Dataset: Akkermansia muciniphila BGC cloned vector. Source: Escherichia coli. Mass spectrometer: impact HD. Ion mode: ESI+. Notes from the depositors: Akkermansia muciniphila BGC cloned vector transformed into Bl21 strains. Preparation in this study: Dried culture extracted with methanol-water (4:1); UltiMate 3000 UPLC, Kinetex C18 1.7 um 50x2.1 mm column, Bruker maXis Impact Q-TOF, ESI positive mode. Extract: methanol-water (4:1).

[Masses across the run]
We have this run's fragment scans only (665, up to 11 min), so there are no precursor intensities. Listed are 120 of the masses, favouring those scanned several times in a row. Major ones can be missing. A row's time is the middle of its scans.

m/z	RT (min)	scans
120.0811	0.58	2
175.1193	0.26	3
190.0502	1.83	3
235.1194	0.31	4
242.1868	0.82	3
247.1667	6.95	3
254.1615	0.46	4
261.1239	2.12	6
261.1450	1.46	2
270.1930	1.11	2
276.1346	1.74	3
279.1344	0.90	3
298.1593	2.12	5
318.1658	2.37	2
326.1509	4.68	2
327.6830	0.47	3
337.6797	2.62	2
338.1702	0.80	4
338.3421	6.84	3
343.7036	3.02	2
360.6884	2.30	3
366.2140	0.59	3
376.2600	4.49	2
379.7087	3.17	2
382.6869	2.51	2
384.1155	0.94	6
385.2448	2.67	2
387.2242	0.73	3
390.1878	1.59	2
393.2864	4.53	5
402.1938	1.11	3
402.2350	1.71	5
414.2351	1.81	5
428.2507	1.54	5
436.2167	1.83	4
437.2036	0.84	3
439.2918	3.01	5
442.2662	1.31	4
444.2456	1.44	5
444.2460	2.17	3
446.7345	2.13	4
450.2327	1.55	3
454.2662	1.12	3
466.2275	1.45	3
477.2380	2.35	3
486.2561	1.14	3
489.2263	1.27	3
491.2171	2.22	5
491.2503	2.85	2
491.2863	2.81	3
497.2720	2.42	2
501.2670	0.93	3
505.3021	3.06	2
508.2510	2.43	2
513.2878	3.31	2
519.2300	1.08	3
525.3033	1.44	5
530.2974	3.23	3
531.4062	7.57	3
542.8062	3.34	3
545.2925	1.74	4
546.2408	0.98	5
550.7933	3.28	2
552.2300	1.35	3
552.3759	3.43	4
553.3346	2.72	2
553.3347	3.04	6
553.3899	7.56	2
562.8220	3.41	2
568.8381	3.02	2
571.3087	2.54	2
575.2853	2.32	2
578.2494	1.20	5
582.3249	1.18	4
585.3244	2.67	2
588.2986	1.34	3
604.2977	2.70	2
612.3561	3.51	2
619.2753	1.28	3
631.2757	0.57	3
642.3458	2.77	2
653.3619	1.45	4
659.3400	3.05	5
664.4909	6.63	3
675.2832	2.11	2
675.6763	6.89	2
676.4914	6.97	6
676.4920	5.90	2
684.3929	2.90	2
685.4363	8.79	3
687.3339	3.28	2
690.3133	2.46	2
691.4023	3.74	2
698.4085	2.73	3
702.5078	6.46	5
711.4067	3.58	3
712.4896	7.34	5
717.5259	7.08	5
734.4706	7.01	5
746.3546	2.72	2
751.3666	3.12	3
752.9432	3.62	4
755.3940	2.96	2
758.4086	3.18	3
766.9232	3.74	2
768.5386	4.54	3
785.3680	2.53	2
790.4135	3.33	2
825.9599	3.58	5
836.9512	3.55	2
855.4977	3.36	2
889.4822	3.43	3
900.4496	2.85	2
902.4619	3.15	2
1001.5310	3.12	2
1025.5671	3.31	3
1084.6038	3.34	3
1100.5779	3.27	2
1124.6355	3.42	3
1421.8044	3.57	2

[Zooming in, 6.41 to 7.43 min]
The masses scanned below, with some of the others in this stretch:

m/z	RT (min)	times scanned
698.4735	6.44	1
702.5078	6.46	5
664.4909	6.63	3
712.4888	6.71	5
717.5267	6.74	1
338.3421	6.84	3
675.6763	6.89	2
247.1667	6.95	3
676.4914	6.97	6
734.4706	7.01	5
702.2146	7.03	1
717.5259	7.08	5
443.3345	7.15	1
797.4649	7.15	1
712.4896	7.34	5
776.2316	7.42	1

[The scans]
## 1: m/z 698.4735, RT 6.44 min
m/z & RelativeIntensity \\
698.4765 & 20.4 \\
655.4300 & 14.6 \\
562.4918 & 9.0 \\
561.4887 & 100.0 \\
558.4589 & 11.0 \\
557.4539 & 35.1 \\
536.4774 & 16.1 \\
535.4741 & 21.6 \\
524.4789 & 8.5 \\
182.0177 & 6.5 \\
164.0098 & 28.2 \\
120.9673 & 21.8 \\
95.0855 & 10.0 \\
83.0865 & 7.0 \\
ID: [M+Na]+ of PE 31:1, C36H70NO8P. Estimated probability 0.96.
Peak formulas, by exact mass: 83.0865 = C6H11+; 95.0855 = C7H11+; 164.0098 = C2H8NNaO4P+; 535.4741 = C34H63O4+; 557.4539 = C34H62NaO4+; 561.4887 = C34H66NaO4+; 698.4765 = C36H70NNaO8P+ precursor

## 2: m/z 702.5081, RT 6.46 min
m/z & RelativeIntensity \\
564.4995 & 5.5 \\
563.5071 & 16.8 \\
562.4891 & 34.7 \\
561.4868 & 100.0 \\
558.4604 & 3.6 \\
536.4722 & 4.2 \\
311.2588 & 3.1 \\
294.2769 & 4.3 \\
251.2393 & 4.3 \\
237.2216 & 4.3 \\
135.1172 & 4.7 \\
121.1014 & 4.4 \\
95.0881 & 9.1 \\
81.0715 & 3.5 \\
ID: phosphatidylethanolamine; PE 33:2; C38H72NO8P; [M+H]+.
Peak formulas, by exact mass: 121.1014 = C9H13+; 135.1172 = C10H15+; 237.2216 = C16H29O+; 563.5071 = C36H67O4+; 564.4995 = C35H66NO4+

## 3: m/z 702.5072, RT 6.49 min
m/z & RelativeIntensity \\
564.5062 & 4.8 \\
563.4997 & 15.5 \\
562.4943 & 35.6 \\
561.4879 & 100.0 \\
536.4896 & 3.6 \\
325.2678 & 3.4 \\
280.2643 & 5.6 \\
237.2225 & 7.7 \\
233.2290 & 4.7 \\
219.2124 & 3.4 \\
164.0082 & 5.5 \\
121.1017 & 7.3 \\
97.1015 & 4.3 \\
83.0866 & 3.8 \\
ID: Lipid: PE 33:2 (C38H72NO8P, [M+H]+). Only the total of carbons and double bonds is known.
Peak formulas, by exact mass: 97.1015 = C7H13+; 121.1017 = C9H13+; 237.2225 = C16H29O+; 280.2643 = C18H34NO+; 561.4879 = C36H65O4+

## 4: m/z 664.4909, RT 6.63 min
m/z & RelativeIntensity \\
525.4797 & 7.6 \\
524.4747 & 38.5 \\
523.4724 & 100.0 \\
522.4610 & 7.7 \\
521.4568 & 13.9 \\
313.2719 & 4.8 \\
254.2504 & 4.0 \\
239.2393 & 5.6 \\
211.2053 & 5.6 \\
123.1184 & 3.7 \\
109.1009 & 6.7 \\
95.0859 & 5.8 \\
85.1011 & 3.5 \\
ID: Level 3: PE 30:0 | C35H70NO8P | [M+H]+.
Peak formulas, by exact mass: 95.0859 = C7H11+; 109.1009 = C8H13+; 521.4568 = C33H61O4+; 523.4724 = C33H63O4+

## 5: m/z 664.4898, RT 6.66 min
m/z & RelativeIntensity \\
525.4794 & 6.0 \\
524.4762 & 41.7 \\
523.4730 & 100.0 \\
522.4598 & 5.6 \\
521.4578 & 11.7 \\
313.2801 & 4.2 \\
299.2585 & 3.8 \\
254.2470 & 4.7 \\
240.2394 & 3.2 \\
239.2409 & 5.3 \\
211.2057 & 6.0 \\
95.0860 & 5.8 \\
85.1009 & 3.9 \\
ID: phosphatidylethanolamine; PE 30:0; C35H70NO8P; [M+H]+. Sum composition; the individual chains are not resolved.
Peak formulas, by exact mass: 95.0860 = C7H11+; 211.2057 = C14H27O+; 521.4578 = C33H61O4+; 523.4730 = C33H63O4+

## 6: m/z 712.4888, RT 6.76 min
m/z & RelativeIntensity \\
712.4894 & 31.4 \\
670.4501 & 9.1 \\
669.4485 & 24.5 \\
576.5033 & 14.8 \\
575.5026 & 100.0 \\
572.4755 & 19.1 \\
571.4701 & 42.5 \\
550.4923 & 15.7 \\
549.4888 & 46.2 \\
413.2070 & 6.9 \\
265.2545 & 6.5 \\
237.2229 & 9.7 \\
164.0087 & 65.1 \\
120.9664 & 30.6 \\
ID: Likely formula C37H72NO8P ([M+Na]+, ion C37H72NNaO8P+). Estimated probability 0.93. Class: Glycerophospholipids.
Peak formulas, by exact mass: 164.0087 = C2H8NNaO4P+; 237.2229 = C16H29O+; 265.2545 = C18H33O+; 413.2070 = C19H35NaO6P+; 571.4701 = C35H64NaO4+; 575.5026 = C35H68NaO4+; 669.4485 = C35H67NaO8P+ (C2H5N lost); 712.4894 = C37H72NNaO8P+ precursor

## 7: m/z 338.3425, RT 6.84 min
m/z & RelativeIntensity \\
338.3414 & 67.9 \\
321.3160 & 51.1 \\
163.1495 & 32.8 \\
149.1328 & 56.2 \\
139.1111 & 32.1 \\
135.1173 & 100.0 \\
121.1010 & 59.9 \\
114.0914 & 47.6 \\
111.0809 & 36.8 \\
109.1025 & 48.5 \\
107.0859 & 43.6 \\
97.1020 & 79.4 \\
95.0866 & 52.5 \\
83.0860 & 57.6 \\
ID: Ion formula C22H44NO+; adduct and structure open. Estimated probability 1.00. Class: Fatty Acyls. May be an in-source fragment.
Peak formulas, by exact mass: 83.0860 = C6H11+; 95.0866 = C7H11+; 97.1020 = C7H13+; 107.0859 = C8H11+; 109.1025 = C8H13+; 111.0809 = C7H11O+; 114.0914 = C6H12NO+; 121.1010 = C9H13+; 135.1173 = C10H15+; 149.1328 = C11H17+; 163.1495 = C12H19+; 321.3160 = C22H41O+ (NH3 lost); 338.3414 = C22H44NO+ precursor

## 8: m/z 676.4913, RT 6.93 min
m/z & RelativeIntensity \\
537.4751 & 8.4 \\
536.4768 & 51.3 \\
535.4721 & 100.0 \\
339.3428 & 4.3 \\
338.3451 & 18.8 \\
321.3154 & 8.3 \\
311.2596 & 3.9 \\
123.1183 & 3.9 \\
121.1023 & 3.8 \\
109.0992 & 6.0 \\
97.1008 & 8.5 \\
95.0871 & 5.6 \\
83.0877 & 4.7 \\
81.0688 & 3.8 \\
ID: [M+H]+ of PE 31:1, C36H70NO8P (rule-based lipid annotation).
Peak formulas, by exact mass: 97.1008 = C7H13+; 321.3154 = C22H41O+; 535.4721 = C34H63O4+

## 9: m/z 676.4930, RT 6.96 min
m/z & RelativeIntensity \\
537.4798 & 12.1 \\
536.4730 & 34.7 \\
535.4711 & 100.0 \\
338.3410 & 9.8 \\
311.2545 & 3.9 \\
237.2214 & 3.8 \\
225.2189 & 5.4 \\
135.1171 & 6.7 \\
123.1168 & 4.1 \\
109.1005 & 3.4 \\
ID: phosphatidylethanolamine; PE 31:1; C36H70NO8P; [M+H]+.
Peak formulas, by exact mass: 123.1168 = C9H15+; 135.1171 = C10H15+

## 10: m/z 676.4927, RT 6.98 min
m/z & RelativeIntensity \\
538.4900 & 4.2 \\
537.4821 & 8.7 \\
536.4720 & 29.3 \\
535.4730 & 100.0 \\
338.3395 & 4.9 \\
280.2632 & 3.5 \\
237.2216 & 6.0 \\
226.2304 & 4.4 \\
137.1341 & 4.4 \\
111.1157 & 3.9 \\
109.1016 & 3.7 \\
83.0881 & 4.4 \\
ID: Lipid: PE 31:1 (C36H70NO8P, [M+H]+).
Peak formulas, by exact mass: 237.2216 = C16H29O+; 535.4730 = C34H63O4+

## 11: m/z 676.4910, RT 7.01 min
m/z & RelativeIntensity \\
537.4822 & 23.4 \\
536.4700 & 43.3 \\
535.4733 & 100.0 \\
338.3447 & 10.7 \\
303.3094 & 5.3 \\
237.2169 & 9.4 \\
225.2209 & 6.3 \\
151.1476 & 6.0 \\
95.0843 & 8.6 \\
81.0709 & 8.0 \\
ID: PE 31:1, C36H70NO8P, [M+H]+; phosphatidylethanolamine by its class-specific fragments.
Peak formulas, by exact mass: 81.0709 = C6H9+; 535.4733 = C34H63O4+; 536.4700 = C33H62NO4+

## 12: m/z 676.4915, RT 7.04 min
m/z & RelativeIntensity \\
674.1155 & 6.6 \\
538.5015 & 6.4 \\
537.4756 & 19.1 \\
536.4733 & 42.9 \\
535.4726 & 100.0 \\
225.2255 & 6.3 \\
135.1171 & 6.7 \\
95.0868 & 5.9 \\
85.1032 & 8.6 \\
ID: Level 3: PE 31:1 | C36H70NO8P | [M+H]+. Sum composition; the individual chains are not resolved.
Peak formulas, by exact mass: 95.0868 = C7H11+; 135.1171 = C10H15+; 535.4726 = C34H63O4+

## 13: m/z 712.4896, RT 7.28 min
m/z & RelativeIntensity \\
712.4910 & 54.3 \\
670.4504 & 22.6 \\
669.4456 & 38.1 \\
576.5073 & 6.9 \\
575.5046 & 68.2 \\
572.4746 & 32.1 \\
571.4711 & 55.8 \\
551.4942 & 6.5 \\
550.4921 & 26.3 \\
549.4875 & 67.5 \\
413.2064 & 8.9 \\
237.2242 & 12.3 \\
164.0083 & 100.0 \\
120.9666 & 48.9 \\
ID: Likely formula C37H72NO8P ([M+Na]+, ion C37H72NNaO8P+). Estimated probability 0.93. Class: Glycerophospholipids.
Peak formulas, by exact mass: 164.0083 = C2H8NNaO4P+; 413.2064 = C19H35NaO6P+; 549.4875 = C33H66NaO4+; 571.4711 = C35H64NaO4+; 575.5046 = C35H68NaO4+; 712.4910 = C37H72NNaO8P+ precursor

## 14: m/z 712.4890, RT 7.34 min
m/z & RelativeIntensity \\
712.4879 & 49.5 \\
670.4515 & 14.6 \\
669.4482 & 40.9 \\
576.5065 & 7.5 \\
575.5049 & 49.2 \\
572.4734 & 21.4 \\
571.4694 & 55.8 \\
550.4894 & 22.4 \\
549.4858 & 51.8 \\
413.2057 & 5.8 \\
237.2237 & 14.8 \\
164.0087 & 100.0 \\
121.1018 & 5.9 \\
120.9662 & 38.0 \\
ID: Likely formula C37H72NO8P ([M+Na]+, ion C37H72NNaO8P+). Estimated probability 0.93. Class: Glycerophospholipids.
Peak formulas, by exact mass: 121.1018 = C9H13+; 164.0087 = C2H8NNaO4P+; 549.4858 = C33H66NaO4+; 575.5049 = C35H68NaO4+; 669.4482 = C35H67NaO8P+ (C2H5N lost); 712.4879 = C37H72NNaO8P+ precursor

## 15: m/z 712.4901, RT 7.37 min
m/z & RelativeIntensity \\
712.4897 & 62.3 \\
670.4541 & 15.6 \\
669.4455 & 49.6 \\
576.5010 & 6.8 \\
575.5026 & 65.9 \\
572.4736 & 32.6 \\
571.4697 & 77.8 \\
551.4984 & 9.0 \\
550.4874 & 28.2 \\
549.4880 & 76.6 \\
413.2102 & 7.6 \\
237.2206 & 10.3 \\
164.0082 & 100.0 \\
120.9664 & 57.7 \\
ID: Likely formula C37H72NO8P ([M+Na]+, ion C37H72NNaO8P+). Estimated probability 0.93. Class: Glycerophospholipids.
Peak formulas, by exact mass: 164.0082 = C2H8NNaO4P+; 237.2206 = C14H30NaO+; 571.4697 = C35H64NaO4+; 575.5026 = C35H68NaO4+; 576.5010 = C36H66NO4+; 712.4897 = C37H72NNaO8P+ precursor

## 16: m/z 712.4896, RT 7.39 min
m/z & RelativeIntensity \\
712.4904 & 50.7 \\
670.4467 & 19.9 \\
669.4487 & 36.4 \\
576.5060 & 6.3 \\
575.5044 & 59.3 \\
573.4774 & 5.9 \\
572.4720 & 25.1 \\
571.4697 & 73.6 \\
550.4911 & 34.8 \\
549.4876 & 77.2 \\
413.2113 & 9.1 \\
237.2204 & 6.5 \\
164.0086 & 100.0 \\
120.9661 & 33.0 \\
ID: Likely formula C37H72NO8P ([M+Na]+, ion C37H72NNaO8P+). Estimated probability 0.92.
Peak formulas, by exact mass: 164.0086 = C2H8NNaO4P+; 237.2204 = C14H30NaO+; 571.4697 = C35H64NaO4+; 575.5044 = C35H68NaO4+; 669.4487 = C35H67NaO8P+ (C2H5N lost); 670.4467 = C34H66NNaO8P+ (C3H6 lost); 712.4904 = C37H72NNaO8P+ precursor

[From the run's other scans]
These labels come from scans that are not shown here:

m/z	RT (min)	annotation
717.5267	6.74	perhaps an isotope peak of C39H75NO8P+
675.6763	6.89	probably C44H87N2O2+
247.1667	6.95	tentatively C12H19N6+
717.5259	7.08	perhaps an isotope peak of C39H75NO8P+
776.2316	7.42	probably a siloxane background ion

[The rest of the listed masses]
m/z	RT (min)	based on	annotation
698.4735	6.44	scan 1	PE 31:1, C36H70NO8P [M+Na]+
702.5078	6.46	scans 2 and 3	PE 33:2, C38H72NO8P [M+H]+
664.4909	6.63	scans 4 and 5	PE 30:0, C35H70NO8P [M+H]+
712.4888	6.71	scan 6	probably C37H72NO8P [M+Na]+
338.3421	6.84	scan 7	C22H44NO+
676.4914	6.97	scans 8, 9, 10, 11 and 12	PE 31:1, C36H70NO8P [M+H]+
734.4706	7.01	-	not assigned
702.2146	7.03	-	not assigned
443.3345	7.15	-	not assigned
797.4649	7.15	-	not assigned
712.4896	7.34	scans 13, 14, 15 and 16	probably C37H72NO8P [M+Na]+